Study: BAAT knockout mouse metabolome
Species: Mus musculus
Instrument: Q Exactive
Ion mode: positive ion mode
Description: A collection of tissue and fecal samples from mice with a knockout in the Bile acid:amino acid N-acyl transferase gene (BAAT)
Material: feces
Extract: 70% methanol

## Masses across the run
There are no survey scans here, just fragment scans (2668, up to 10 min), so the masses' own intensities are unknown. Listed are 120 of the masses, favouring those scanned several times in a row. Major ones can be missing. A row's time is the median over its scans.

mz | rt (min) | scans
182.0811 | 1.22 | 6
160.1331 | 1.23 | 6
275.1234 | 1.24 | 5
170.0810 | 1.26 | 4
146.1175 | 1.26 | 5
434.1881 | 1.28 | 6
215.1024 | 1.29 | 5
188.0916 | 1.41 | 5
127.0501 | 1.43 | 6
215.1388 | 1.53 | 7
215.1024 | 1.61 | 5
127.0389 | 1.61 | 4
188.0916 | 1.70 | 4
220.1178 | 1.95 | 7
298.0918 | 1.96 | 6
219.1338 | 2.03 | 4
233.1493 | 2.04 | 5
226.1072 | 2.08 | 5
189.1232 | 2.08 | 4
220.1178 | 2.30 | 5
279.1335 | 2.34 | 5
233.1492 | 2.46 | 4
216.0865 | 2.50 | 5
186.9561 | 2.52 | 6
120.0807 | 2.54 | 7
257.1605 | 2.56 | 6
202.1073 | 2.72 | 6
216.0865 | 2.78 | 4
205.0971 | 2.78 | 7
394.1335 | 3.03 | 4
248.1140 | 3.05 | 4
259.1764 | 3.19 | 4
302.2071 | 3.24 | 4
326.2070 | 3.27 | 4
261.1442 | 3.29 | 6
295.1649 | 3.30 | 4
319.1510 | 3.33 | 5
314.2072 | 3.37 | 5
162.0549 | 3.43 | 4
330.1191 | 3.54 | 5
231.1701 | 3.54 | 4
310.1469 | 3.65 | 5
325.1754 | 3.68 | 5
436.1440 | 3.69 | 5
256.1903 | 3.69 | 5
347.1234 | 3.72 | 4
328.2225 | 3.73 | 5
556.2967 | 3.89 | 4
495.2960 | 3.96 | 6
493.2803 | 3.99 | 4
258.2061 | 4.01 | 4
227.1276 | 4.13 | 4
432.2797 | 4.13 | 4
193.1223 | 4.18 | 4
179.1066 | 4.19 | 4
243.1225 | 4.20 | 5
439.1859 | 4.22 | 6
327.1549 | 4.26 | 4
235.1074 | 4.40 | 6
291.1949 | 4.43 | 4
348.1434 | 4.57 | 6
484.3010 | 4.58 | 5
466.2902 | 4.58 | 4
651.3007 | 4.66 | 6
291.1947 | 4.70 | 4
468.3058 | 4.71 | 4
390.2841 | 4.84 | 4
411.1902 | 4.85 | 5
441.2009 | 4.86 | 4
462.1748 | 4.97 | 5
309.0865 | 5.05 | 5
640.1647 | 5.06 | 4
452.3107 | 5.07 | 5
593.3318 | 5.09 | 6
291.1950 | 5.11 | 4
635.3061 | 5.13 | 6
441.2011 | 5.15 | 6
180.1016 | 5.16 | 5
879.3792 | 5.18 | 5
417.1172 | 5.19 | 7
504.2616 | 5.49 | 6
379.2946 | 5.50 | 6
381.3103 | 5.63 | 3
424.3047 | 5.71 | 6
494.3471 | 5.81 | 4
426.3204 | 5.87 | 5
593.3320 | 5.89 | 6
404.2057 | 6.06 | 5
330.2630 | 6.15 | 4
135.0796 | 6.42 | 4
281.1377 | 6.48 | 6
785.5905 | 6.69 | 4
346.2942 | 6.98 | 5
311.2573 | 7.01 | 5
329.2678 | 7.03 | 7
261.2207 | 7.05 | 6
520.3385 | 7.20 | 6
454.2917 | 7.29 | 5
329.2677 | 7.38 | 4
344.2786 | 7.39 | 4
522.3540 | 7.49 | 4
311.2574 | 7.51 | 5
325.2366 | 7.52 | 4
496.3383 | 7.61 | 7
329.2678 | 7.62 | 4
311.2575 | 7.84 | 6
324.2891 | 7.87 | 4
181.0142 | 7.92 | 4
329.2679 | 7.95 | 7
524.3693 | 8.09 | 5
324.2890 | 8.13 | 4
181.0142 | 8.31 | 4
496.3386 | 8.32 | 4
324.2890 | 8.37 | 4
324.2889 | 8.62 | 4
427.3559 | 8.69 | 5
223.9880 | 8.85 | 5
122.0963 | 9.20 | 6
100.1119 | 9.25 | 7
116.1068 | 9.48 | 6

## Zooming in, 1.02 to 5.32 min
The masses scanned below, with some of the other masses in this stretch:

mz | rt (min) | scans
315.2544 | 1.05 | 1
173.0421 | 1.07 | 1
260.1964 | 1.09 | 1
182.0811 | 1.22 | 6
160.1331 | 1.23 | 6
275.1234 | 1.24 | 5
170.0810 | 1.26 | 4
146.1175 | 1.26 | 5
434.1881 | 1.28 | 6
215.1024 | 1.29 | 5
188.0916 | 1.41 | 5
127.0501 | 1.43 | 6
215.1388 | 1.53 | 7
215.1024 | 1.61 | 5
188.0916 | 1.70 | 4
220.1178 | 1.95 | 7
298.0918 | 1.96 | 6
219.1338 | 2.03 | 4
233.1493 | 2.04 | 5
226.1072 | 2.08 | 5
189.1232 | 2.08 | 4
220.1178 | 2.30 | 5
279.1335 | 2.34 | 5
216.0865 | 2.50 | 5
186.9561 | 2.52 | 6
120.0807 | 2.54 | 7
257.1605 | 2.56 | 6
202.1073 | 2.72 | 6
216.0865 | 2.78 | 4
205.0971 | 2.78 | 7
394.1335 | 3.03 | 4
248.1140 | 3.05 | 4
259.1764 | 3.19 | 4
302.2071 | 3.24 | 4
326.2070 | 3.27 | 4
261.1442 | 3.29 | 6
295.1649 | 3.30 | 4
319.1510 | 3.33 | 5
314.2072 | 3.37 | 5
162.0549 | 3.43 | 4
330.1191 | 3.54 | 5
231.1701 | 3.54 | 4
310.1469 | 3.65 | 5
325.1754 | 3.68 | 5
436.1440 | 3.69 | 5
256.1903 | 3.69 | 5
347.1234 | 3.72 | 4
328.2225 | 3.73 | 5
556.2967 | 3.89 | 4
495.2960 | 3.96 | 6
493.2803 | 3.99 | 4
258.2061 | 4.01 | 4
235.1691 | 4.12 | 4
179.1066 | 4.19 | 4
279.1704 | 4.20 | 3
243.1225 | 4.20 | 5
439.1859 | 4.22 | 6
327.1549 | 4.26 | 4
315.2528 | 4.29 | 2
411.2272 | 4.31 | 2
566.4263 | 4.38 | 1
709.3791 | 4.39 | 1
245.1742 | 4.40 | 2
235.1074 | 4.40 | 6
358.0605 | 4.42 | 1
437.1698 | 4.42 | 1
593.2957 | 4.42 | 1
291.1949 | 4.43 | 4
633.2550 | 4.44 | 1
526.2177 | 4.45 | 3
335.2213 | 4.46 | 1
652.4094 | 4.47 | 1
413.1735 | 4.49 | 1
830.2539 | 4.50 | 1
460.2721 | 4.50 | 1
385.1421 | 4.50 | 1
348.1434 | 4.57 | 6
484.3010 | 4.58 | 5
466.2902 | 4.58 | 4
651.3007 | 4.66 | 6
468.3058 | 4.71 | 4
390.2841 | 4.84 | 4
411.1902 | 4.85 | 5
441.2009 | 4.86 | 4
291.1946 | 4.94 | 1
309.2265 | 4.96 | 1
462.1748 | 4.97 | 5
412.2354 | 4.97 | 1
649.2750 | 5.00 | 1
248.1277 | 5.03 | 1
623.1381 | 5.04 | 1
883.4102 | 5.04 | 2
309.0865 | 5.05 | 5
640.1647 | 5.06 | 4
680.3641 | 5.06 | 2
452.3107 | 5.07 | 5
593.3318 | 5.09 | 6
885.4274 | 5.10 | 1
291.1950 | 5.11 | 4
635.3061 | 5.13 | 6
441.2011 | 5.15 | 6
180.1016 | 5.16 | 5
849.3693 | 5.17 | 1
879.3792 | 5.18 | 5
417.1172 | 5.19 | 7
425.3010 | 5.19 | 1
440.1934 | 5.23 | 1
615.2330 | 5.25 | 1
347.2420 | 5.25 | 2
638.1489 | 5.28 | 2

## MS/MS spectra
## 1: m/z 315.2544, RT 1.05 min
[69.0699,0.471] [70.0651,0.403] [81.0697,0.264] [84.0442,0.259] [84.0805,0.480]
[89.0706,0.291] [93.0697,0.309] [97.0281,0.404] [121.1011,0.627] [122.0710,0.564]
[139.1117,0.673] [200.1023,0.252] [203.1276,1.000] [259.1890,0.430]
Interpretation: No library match. Formula: undetermined. Small ions: 139.1117 C9H15O+, 122.0710 C6H8N3+, 97.0281 C5H5O2+, 93.0697 C7H9+, 89.0706 C3H9N2O+, 84.0805 C5H10N+, 84.0442 C4H6NO+, 81.0697 C6H9+, 70.0651 C4H8N+, 69.0699 C5H9+.

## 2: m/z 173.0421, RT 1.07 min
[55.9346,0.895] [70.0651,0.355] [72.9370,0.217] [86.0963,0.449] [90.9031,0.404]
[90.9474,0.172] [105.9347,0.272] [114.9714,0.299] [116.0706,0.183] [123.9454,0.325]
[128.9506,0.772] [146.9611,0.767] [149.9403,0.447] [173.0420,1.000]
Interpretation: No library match. Formula: undetermined.

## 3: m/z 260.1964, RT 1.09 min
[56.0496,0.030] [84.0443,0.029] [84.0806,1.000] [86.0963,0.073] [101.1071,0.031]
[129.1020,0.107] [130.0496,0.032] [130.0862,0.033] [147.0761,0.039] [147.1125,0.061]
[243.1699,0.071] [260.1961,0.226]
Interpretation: [M+H]+ of C12H25N3O3; a weak lead is H-Lys-Leu-OH, CC(C)CC(NC(=O)C(N)CCCCN)C(=O)O or something close to it. Likely class: Carboxylic acids and derivatives.
Peak assignments:
84.0806 C5H10N+
86.0963 C5H12N+
129.1020 C6H13N2O+
147.1125 C6H15N2O2+
243.1699 C12H23N2O3+ (NH3 lost)
260.1961 C12H26N3O3+ (precursor)

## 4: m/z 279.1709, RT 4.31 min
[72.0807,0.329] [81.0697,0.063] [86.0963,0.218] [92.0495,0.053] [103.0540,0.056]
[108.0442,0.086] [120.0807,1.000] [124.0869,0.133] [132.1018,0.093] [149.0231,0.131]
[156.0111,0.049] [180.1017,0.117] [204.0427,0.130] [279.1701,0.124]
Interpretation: C15H23N2O3+; most likely C15H22N2O3 as [M+H]+. No structure assigned. Likely class: Carboxylic acids and derivatives.
Peak assignments:
72.0807 C4H10N+
81.0697 C6H9+
86.0963 C5H12N+
92.0495 C6H6N+
103.0540 C8H7+
108.0442 C6H6NO+
120.0807 C8H10N+
132.1018 C6H14NO2+
149.0231 C8H5O3+
180.1017 C10H14NO2+ (C5H9NO lost)
279.1701 C15H23N2O3+ (precursor)

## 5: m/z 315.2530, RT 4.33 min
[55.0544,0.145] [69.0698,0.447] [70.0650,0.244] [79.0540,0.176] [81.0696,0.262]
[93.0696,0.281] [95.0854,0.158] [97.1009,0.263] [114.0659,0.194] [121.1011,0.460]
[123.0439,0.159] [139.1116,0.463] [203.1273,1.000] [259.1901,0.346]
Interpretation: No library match. Formula: undetermined. Mass differences fit C4H8 to 259.1901. Small ions: 139.1116 C9H15O+, 114.0659 C4H8N3O+, 97.1009 C7H13+, 95.0854 C7H11+, 93.0696 C7H9+, 81.0696 C6H9+, 79.0540 C6H7+, 70.0650 C4H8N+, 69.0698 C5H9+, 55.0544 C4H7+.

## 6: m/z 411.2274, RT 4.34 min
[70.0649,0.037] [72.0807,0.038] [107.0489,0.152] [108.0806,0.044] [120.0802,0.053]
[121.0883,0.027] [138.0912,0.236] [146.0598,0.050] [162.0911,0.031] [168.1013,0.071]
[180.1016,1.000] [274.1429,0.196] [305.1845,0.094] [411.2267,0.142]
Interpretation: C24H31N2O4+; most likely C24H30N2O4 as [M+H]+. No structure assigned.
Peak assignments:
107.0489 C7H7O+
108.0806 C7H10N+
120.0802 C8H10N+
138.0912 C8H12NO+
146.0598 C9H8NO+
168.1013 C9H14NO2+
180.1016 C10H14NO2+
274.1429 C16H20NO3+
305.1845 C17H25N2O3+
411.2267 C24H31N2O4+ (precursor)

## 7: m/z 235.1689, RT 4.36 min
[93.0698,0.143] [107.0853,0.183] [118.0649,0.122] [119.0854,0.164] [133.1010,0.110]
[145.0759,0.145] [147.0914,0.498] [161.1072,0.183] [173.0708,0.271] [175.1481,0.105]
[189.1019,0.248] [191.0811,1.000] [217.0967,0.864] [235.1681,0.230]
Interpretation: Ion formula probably C15H23O2+. Some main peaks are unassigned, so the spectrum may be mixed.

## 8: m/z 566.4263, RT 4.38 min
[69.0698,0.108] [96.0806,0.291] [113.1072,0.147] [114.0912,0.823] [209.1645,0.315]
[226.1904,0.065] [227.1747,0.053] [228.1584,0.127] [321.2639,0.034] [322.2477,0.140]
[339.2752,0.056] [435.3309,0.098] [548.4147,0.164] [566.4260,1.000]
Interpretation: [M+H]+ of C30H55N5O5; best candidate, uncertain: O=C1CCCCCNC(=O)CCCCCNC(=O)CCCCCNC(=O)CCCCCNC(=O)CCCCCN1.
Structure candidates for C30H55N5O5 [M+H]+, most likely first:
O=C1CCCCCNC(=O)CCCCCNC(=O)CCCCCNC(=O)CCCCCNC(=O)CCCCCN1: 0.57
not listed: 0.43
Peak assignments:
69.0698 C5H9+
96.0806 C6H10N+
113.1072 C6H13N2+
114.0912 C6H12NO+
209.1645 C12H21N2O+
226.1904 C12H24N3O+
227.1747 C12H23N2O2+
228.1584 C12H22NO3+
322.2477 C18H32N3O2+
339.2752 C18H35N4O2+
435.3309 C24H43N4O3+
548.4147 C30H54N5O4+ (H2O lost)
566.4260 C30H56N5O5+ (precursor)

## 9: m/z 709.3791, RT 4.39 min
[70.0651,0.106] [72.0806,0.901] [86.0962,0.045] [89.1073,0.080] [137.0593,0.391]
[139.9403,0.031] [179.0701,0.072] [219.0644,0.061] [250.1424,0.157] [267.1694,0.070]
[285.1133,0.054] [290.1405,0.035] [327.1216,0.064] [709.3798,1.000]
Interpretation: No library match. Formula candidates: C38H53N4O9+ 0.08. Small ions: 89.1073 C4H13N2+, 72.0806 C4H10N+, 70.0651 C4H8N+.

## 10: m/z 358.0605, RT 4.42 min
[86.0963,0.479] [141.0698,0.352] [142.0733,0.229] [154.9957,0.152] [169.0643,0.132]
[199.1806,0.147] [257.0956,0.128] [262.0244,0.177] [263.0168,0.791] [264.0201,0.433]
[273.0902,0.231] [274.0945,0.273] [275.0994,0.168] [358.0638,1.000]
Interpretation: Reads as metal adduct ion.

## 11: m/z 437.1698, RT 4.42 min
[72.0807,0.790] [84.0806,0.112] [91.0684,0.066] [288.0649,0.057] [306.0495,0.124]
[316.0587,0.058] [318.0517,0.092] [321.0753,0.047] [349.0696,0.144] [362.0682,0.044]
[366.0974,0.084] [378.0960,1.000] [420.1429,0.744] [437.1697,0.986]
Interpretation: C24H25N2O6+; most likely C24H24N2O6 as [M+H]+. No structure assigned.
Peak assignments:
72.0807 C4H10N+
84.0806 C5H10N+
288.0649 C18H10NO3+
321.0753 C19H13O5+
349.0696 C20H13O6+ (C4H12N2 lost)
366.0974 C20H16NO6+ (C4H9N lost)
378.0960 C21H16NO6+ (C3H9N lost)
420.1429 C24H22NO6+ (NH3 lost)
437.1697 C24H25N2O6+ (precursor)

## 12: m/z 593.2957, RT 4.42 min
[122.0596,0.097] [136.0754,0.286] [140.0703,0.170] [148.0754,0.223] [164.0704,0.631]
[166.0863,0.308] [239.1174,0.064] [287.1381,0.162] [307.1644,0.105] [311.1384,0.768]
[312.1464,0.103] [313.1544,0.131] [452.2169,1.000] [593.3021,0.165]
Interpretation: C32H41N4O7+; most likely C32H40N4O7 as [M+H]+. No structure assigned. Likely class: Tetrapyrroles and derivatives.
Peak assignments:
122.0596 C7H8NO+
136.0754 C8H10NO+
140.0703 C7H10NO2+
148.0754 C9H10NO+
164.0704 C9H10NO2+
166.0863 C9H12NO2+
239.1174 C15H15N2O+
287.1381 C16H19N2O3+
307.1644 C16H23N2O4+
311.1384 C18H19N2O3+
312.1464 C18H20N2O3+•
313.1544 C18H21N2O3+
452.2169 C25H30N3O5+
593.3021 C32H41N4O7+ (precursor)

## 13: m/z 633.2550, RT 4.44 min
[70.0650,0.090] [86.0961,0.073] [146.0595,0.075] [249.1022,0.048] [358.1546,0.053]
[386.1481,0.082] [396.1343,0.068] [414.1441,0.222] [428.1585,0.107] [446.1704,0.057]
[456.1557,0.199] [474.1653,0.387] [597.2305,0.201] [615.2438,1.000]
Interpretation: C33H37N4O9+; most likely C33H36N4O9 as [M+H]+. No structure assigned.
Peak assignments:
70.0650 C4H8N+
86.0961 C5H12N+
146.0595 C9H8NO+
249.1022 C16H13N2O+
358.1546 C22H20N3O2+
386.1481 C23H20N3O3+
396.1343 C24H18N3O3+
414.1441 C24H20N3O4+
428.1585 C25H22N3O4+
446.1704 C25H24N3O5+
456.1557 C26H22N3O5+
474.1653 C26H24N3O6+
615.2438 C33H35N4O8+ (H2O lost)

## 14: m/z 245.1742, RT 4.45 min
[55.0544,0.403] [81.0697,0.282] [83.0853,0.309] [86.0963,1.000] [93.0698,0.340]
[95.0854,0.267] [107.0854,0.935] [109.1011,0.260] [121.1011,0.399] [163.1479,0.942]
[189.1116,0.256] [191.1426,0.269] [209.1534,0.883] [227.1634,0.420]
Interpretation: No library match. Formula: undetermined. Mass differences fit H2O to 227.1634, 2 H2O to 209.1534, 3 H2O to 191.1426, C4H8 to 189.1116. Small ions: 109.1011 C8H13+, 95.0854 C7H11+, 86.0963 C5H12N+, 83.0853 C6H11+, 81.0697 C6H9+, 55.0544 C4H7+.

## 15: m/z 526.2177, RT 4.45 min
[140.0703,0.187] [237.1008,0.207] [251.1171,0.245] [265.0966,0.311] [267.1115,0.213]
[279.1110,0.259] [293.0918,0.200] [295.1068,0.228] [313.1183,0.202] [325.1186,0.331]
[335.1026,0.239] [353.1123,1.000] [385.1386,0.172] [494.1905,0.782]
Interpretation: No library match. Formula candidates: C27H32N3O8+ 0.39. Mass differences fit CH4O to 494.1905. Small ions: 140.0703 C7H10NO2+.

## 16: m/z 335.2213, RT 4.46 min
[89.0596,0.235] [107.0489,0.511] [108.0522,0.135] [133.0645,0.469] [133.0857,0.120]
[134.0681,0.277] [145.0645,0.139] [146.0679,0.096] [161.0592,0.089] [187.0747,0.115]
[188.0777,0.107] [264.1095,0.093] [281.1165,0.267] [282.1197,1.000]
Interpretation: Ion formula C20H31O4+; adduct and structure open. A better scan would help confirm this. Some main peaks are unassigned, so the spectrum may be mixed.

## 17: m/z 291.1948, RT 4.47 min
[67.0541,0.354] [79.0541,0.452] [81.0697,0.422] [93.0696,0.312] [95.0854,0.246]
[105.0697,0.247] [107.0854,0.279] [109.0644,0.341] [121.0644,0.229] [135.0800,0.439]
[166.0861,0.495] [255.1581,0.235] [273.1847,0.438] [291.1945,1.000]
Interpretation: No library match. Formula: undetermined. Mass differences fit H2O to 273.1847. Small ions: 135.0800 C9H11O+, 121.0644 C8H9O+, 109.0644 C7H9O+, 107.0854 C8H11+, 105.0697 C8H9+, 95.0854 C7H11+, 93.0696 C7H9+, 81.0697 C6H9+, 79.0541 C6H7+, 67.0541 C5H7+.

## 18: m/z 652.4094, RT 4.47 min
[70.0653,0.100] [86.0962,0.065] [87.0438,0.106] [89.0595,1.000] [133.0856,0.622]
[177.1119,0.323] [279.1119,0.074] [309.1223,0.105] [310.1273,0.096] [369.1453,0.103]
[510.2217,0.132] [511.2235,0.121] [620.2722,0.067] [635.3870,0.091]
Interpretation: Likely HO-PEG14-OH, OCCOCCOCCOCCOCCOCCOCCOCCOCCOCCOCCOCCOCCOCCO (C28H58O15, [M+NH4]+). Likely class: Organooxygen compounds.
Structure candidates for C28H58O15 [M+NH4]+, most likely first:
HO-PEG14-OH, OCCOCCOCCOCCOCCOCCOCCOCCOCCOCCOCCOCCOCCOCCO: 0.79
not listed: 0.21
Peak assignments:
87.0438 C4H7O2+
89.0595 C4H9O2+ (piece *CCOCCO)
133.0856 C6H13O3+ (piece *CCOCCOCCO)
177.1119 C8H17O4+ (piece *CCOCCOCCOCCO)
310.1273 C15H20NO6+

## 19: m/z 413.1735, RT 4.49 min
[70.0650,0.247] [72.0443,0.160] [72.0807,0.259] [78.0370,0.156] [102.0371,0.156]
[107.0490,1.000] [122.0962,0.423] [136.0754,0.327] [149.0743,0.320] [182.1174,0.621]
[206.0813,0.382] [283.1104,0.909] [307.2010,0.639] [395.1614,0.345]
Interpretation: Ion formula probably C19H29N2O6S+.
Peak assignments:
70.0650 C4H8N+
72.0443 C3H6NO+
72.0807 C4H10N+
78.0370 C2H8NS+
102.0371 C4H8NS+
107.0490 C7H7O+
122.0962 C8H12N+
136.0754 C8H10NO+
149.0743 C5H13N2OS+
182.1174 C10H16NO2+
206.0813 C11H12NO3+
283.1104 C13H19N2O3S+
307.2010 C17H27N2O3+
395.1614 C19H27N2O5S+ (H2O lost)

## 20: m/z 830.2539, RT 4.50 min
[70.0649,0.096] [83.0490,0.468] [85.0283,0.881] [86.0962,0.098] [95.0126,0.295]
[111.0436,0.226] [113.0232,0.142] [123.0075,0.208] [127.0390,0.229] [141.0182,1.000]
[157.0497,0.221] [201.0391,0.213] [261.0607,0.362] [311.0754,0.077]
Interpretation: C32H48NO24+; most likely C32H44O24 as [M+NH4]+. No structure assigned.
Peak assignments:
83.0490 C5H7O+
85.0283 C4H5O2+
95.0126 C5H3O2+
111.0436 C6H7O2+
113.0232 C5H5O3+
127.0390 C6H7O3+
141.0182 C6H5O4+
157.0497 C7H9O4+
201.0391 C8H9O6+
261.0607 C10H13O8+
311.0754 C14H15O8+

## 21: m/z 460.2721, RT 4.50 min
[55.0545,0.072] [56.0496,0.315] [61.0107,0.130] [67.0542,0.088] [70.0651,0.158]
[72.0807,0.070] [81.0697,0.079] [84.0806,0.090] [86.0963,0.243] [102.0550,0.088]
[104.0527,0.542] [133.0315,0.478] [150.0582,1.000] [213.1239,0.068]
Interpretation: C23H42NO6S+; most likely C23H41NO6S as [M+H]+. No structure assigned. Likely class: Carboxylic acids and derivatives.
Peak assignments:
55.0545 C4H7+
56.0496 C3H6N+
61.0107 C2H5S+
67.0542 C5H7+
70.0651 C4H8N+
72.0807 C4H10N+
81.0697 C6H9+
84.0806 C5H10N+
86.0963 C5H12N+
102.0550 C4H8NO2+
104.0527 C4H10NS+
133.0315 C5H9O2S+
150.0582 C5H12NO2S+

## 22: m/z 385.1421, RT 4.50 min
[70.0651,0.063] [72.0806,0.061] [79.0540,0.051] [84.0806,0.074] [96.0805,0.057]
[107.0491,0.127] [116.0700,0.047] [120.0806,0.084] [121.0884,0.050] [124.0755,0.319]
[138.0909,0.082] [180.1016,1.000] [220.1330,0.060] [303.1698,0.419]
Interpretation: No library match. Formula candidates: C17H25N2O6S+ 0.60. The first would be C17H24N2O6S as [M+H]+. Under C17H25N2O6S+: fragment formulas: 303.1698 C17H23N2O3+, 220.1330 C13H18NO2+, 180.1016 C10H14NO2+, 138.0909 C8H12NO+, 124.0755 C7H10NO+, 120.0806 C8H10N+, 116.0700 C5H10NO2+, 107.0491 C7H7O+, 96.0805 C6H10N+, 84.0806 C5H10N+, 79.0540 C6H7+, 72.0806 C4H10N+, 70.0651 C4H8N+.

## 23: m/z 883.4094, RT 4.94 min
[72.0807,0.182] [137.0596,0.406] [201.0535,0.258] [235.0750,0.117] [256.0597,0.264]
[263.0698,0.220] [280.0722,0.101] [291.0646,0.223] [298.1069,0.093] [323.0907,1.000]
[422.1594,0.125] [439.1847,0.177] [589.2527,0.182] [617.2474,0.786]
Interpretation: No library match. Formula: undetermined. Small ions: 137.0596 C8H9O2+, 72.0807 C4H10N+.

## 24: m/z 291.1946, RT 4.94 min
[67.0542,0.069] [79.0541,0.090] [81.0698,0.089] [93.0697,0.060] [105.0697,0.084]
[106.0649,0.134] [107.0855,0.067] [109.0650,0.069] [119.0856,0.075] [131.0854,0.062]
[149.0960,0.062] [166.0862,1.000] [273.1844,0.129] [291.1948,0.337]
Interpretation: Ion formula C18H27O3+; adduct and structure open. Some main peaks are unassigned, so the spectrum may be mixed.

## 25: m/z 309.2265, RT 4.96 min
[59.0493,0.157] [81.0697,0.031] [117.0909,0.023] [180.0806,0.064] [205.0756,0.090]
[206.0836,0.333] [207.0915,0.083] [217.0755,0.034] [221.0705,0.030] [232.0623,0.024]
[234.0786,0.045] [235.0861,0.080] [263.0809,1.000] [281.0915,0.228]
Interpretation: Ion formula probably C15H33O6+. Some main peaks are unassigned, so the spectrum may be mixed.

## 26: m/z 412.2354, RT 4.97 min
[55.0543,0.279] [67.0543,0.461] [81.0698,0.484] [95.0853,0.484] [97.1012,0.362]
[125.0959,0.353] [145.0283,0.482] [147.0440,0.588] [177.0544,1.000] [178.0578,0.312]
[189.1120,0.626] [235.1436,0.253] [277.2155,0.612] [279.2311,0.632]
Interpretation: C18H38NO7S+; most likely C18H34O7S as [M+NH4]+. No structure assigned.
Peak assignments:
55.0543 C4H7+
67.0543 C5H7+
81.0698 C6H9+
95.0853 C7H11+
97.1012 C7H13+
125.0959 C8H13O+
145.0283 C9H5O2+
147.0440 C9H7O2+
177.0544 C10H9O3+
189.1120 C9H17O4+

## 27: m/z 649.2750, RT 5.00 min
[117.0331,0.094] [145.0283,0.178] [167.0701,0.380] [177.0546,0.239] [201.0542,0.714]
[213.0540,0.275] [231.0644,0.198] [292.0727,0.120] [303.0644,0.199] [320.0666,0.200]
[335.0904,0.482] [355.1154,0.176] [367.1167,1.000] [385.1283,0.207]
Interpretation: C35H41N2O10+; most likely C35H40N2O10 as [M+H]+. No structure assigned.
Structure candidates for C35H40N2O10 [M+H]+, most likely first:
COc1cc(C=CC(=O)NCCCCNC(=O)C=Cc2cc(OC)c3c(c2)C(CO)C(c2cc(OC)c(O)c(OC)c2)O3)ccc1O (in silico): 0.10
not listed: 0.90
Peak assignments:
117.0331 C8H5O+
145.0283 C9H5O2+
167.0701 C9H11O3+
177.0546 C10H9O3+
201.0542 C12H9O3+
213.0540 C13H9O3+
231.0644 C13H11O4+
292.0727 C18H12O4+•
303.0644 C19H11O4+
320.0666 C19H12O5+•
335.0904 C20H15O5+
367.1167 C21H19O6+
385.1283 C21H21O7+

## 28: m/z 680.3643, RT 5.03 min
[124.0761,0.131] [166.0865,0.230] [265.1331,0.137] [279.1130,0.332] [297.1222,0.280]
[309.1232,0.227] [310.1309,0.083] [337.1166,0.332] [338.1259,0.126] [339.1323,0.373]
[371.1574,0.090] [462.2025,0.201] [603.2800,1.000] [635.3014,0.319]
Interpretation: Ion formula probably C34H51N5NaO8+. This ion alone may not settle the call.
Peak assignments:
124.0761 C7H10NO+
166.0865 C9H12NO2+
265.1331 C17H17N2O+
297.1222 C17H17N2O3+
309.1232 C18H17N2O3+
310.1309 C19H17N3Na+
371.1574 C18H24N2NaO5+

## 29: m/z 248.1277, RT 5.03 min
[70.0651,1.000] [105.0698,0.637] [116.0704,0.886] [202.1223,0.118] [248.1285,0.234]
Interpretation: [M+H]+ of C14H17NO3; best candidate, uncertain: 1-(3-phenylpropanoyl)pyrrolidine-2-carboxylic acid, O=C(O)C1CCCN1C(=O)CCc1ccccc1. Likely class: Carboxylic acids and derivatives.
Structure candidates for C14H17NO3 [M+H]+, most likely first:
1-(3-phenylpropanoyl)pyrrolidine-2-carboxylic acid, O=C(O)C1CCCN1C(=O)CCc1ccccc1: 0.69
not listed: 0.31
Peak assignments:
70.0651 C4H8N+
105.0698 C8H9+
116.0704 C5H10NO2+
202.1223 C13H16NO+ (CH2O2 lost)
248.1285 C14H18NO3+ (precursor)

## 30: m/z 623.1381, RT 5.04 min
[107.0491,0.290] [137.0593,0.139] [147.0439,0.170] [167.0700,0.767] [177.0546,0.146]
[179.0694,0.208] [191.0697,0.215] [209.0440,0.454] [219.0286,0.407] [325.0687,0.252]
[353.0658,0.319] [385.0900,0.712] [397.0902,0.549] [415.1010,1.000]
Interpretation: C31H27O14+; most likely C31H26O14 as [M+H]+. No structure assigned.
Peak assignments:
107.0491 C7H7O+
137.0593 C8H9O2+
147.0439 C9H7O2+
167.0700 C9H11O3+
177.0546 C10H9O3+
179.0694 C10H11O3+
191.0697 C11H11O3+
209.0440 C10H9O5+
219.0286 C11H7O5+
353.0658 C19H13O7+
385.0900 C20H17O8+
397.0902 C21H17O8+
415.1010 C21H19O9+

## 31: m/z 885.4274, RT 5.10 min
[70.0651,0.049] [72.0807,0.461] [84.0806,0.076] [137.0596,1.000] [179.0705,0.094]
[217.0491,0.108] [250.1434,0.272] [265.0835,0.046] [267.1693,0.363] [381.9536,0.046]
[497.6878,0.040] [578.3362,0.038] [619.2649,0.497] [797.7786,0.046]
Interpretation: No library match. Formula: undetermined. Small ions: 137.0596 C8H9O2+, 84.0806 C5H10N+, 72.0807 C4H10N+.

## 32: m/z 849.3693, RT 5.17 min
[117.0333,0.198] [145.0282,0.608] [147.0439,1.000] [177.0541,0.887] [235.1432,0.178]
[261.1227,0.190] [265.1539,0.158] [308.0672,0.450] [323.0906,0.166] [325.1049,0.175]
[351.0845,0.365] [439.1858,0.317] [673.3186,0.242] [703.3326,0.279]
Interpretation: C47H53N4O11+; most likely C47H52N4O11 as [M+H]+. No structure assigned.
Peak assignments:
117.0333 C8H5O+
145.0282 C9H5O2+
147.0439 C9H7O2+
177.0541 C10H9O3+
235.1432 C13H19N2O2+
261.1227 C14H17N2O3+
265.1539 C14H21N2O3+
323.0906 C19H15O5+
325.1049 C17H15N3O4+•
439.1858 C24H27N2O6+
703.3326 C38H47N4O9+

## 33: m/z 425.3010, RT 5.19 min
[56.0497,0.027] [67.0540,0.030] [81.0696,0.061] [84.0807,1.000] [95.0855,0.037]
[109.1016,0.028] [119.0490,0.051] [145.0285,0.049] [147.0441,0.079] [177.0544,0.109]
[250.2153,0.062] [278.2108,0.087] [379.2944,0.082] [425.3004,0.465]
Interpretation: Ion formula probably C23H41N2O5+. A better scan would help confirm this.
Peak assignments:
81.0696 C6H9+
84.0807 C5H10N+
119.0490 C8H7O+
145.0285 C9H5O2+
147.0441 C9H7O2+
177.0544 C10H9O3+
250.2153 C16H28NO+
278.2108 C17H28NO2+
379.2944 C22H39N2O3+ (CH2O2 lost)
425.3004 C23H41N2O5+ (precursor)

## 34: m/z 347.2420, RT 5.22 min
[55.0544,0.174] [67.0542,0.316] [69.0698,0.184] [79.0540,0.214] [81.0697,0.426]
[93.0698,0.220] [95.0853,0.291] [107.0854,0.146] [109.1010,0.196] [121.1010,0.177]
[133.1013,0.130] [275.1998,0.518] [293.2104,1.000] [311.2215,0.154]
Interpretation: C18H35O6+; most likely C18H34O6 as [M+H]+. No structure assigned.
Peak assignments:
55.0544 C4H7+
67.0542 C5H7+
69.0698 C5H9+
79.0540 C6H7+
81.0697 C6H9+
93.0698 C7H9+
95.0853 C7H11+
107.0854 C8H11+
109.1010 C8H13+
121.1010 C9H13+
133.1013 C10H13+
275.1998 C18H27O2+
293.2104 C18H29O3+ (3 H2O lost)
311.2215 C18H31O4+ (2 H2O lost)

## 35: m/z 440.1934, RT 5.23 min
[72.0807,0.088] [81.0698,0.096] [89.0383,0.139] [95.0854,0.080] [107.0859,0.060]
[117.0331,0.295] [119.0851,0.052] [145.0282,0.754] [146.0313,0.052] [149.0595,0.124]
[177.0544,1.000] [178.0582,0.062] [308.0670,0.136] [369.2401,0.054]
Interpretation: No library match. Formula candidates: C20H31N3O6P+ 0.21; C25H27N3NaO3+ 0.10. Small ions: 119.0851 C9H11+, 107.0859 C8H11+, 95.0854 C7H11+, 89.0383 C7H5+, 81.0698 C6H9+, 72.0807 C4H10N+.

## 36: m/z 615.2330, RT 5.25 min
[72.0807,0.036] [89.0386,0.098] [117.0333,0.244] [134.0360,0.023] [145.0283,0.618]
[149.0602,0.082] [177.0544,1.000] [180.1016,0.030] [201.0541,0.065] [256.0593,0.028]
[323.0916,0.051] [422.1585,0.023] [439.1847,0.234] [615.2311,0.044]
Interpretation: C34H35N2O9+; most likely C34H34N2O9 as [M+H]+. No structure assigned.
Peak assignments:
89.0386 C7H5+
117.0333 C8H5O+
145.0283 C9H5O2+
149.0602 C9H9O2+
177.0544 C10H9O3+
201.0541 C12H9O3+
323.0916 C19H15O5+
439.1847 C24H27N2O6+
615.2311 C34H35N2O9+ (precursor)

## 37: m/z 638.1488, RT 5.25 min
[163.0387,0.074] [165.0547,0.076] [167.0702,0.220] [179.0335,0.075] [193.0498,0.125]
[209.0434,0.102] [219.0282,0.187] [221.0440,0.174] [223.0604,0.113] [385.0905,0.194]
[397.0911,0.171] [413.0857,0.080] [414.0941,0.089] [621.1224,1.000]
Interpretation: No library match. Formula candidates: C31H28NO14+ 0.86. The first would be C31H24O14 as [M+NH4]+. Under C31H28NO14+: assigned ions: 621.1224 C31H25O14+, 413.0857 C21H17O9+, 397.0911 C21H17O8+, 385.0905 C20H17O8+, 223.0604 C11H11O5+, 221.0440 C11H9O5+, 219.0282 C11H7O5+, 209.0434 C10H9O5+, 193.0498 C10H9O4+, 179.0335 C9H7O4+, 167.0702 C9H11O3+, 165.0547 C9H9O3+, 163.0387 C9H7O3+. Mass differences fit NH3 to 621.1224.

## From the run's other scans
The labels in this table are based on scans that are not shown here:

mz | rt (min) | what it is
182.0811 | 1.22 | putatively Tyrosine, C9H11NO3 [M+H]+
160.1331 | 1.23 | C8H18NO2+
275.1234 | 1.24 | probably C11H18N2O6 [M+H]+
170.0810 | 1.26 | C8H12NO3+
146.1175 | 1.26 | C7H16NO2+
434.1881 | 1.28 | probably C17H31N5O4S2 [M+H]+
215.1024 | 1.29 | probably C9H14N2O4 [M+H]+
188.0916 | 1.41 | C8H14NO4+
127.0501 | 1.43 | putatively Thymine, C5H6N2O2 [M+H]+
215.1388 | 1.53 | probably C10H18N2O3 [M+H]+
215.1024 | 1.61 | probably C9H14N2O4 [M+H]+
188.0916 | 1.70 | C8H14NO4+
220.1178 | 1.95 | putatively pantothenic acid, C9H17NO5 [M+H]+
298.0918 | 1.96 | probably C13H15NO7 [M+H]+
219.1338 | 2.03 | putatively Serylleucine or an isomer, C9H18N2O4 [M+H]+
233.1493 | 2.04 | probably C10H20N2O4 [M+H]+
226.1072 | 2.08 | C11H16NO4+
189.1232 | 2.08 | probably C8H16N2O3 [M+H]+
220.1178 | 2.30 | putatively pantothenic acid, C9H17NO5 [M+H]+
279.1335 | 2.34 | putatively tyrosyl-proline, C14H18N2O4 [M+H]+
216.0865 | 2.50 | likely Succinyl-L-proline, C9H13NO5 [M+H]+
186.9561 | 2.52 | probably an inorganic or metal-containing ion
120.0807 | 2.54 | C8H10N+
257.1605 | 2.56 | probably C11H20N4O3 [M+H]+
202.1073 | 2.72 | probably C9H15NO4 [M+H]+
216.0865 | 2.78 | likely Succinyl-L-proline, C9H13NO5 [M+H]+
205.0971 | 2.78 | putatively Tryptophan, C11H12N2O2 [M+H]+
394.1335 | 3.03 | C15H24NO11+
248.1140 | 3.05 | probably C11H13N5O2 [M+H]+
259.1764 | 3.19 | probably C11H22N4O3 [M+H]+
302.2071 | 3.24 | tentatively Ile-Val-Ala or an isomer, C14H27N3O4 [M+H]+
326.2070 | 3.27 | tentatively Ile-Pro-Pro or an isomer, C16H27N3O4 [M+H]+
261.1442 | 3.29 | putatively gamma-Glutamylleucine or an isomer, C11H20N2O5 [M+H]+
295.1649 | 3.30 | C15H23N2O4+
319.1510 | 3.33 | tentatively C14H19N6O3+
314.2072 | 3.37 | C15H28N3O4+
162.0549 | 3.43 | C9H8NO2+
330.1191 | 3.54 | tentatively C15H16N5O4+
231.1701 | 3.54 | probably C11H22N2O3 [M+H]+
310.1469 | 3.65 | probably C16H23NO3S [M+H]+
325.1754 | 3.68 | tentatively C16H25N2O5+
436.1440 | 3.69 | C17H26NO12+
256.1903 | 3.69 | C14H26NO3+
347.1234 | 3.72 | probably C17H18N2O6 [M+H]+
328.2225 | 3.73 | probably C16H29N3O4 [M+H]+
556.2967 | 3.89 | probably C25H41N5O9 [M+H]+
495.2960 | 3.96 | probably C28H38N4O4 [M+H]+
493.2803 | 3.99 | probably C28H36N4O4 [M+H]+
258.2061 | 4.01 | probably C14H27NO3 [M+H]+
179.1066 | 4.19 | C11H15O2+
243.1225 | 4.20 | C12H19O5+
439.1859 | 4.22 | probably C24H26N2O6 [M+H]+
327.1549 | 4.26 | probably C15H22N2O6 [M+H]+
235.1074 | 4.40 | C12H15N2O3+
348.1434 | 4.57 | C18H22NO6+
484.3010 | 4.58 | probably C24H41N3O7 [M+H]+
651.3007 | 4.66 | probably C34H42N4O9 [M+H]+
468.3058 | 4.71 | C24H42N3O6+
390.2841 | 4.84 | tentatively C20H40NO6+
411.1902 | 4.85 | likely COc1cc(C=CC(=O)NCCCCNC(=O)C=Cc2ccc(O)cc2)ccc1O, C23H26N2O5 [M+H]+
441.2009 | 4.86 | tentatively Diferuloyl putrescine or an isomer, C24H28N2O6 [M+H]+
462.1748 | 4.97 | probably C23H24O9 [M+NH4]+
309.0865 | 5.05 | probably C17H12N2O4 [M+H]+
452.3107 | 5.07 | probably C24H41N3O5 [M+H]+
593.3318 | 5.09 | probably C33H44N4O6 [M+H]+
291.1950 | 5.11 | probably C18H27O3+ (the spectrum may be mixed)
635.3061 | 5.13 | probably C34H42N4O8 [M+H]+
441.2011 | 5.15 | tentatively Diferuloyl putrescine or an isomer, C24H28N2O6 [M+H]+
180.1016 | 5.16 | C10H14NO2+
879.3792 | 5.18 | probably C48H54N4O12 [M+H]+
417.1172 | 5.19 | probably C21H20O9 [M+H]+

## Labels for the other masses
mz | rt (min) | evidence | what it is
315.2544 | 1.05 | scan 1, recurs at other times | no label (perhaps background, or a peak's tail)
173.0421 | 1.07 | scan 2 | no label
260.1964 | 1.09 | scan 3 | tentatively H-Lys-Leu-OH or an isomer, C12H25N3O3 [M+H]+
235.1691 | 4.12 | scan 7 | tentatively C15H23O2+ (the spectrum may be mixed)
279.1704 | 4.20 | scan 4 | probably C15H22N2O3 [M+H]+
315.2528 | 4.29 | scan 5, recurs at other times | no label (perhaps background, or a peak's tail)
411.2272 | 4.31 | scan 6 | probably C24H30N2O4 [M+H]+
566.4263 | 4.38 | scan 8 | tentatively O=C1CCCCCNC(=O)CCCCCNC(=O)CCCCCNC(=O)CCCCCNC(=O)CCCCCN1, C30H55N5O5 [M+H]+, usually a lab contaminant
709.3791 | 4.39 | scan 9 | no label
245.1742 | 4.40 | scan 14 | no label
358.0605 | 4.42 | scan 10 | probably a metal adduct ion
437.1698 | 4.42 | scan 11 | probably C24H24N2O6 [M+H]+
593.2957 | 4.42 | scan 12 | probably C32H40N4O7 [M+H]+
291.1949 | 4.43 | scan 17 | no label
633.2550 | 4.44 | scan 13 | probably C33H36N4O9 [M+H]+
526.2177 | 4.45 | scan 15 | no label
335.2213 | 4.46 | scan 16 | probably C20H31O4+ (the spectrum may be mixed)
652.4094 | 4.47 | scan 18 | likely HO-PEG14-OH, C28H58O15 [M+NH4]+, usually a lab contaminant
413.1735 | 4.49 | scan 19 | tentatively C19H29N2O6S+
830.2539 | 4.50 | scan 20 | probably C32H44O24 [M+NH4]+
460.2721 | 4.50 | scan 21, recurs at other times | probably C23H41NO6S [M+H]+ (perhaps background, or a peak's tail)
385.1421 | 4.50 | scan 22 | no label
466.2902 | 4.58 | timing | probably [M+H-H2O]+ of the molecule that gives 484.3010 (C24H41N3O7)
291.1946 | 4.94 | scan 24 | probably C18H27O3+ (the spectrum may be mixed)
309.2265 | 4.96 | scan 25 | tentatively C15H33O6+ (the spectrum may be mixed)
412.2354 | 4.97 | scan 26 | probably C18H34O7S [M+NH4]+
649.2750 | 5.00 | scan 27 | probably C35H40N2O10 [M+H]+
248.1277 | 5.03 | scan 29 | tentatively 1-(3-phenylpropanoyl)pyrrolidine-2-carboxylic acid, C14H17NO3 [M+H]+
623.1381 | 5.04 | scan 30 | probably C31H26O14 [M+H]+
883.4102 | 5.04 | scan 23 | no label
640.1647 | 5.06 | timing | probably [M+NH4]+ of the molecule that gives 623.1381 (C31H26O14)
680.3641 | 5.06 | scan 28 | tentatively C34H51N5NaO8+
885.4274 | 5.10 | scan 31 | no label
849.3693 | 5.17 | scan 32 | probably C47H52N4O11 [M+H]+
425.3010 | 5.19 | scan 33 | tentatively C23H41N2O5+
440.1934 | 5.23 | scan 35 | no label
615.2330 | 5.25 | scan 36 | probably C34H34N2O9 [M+H]+
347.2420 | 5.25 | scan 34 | probably C18H34O6 [M+H]+
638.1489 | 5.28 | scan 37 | no label

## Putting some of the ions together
- At 4.58 min, 2 masses probably come from one molecule, C24H41N3O7: 484.3010 [M+H]+ and 466.2902 [M+H-H2O]+.
- At 5.04 min, 2 masses probably come from one molecule, C31H26O14: 623.1381 [M+H]+ and 640.1647 [M+NH4]+.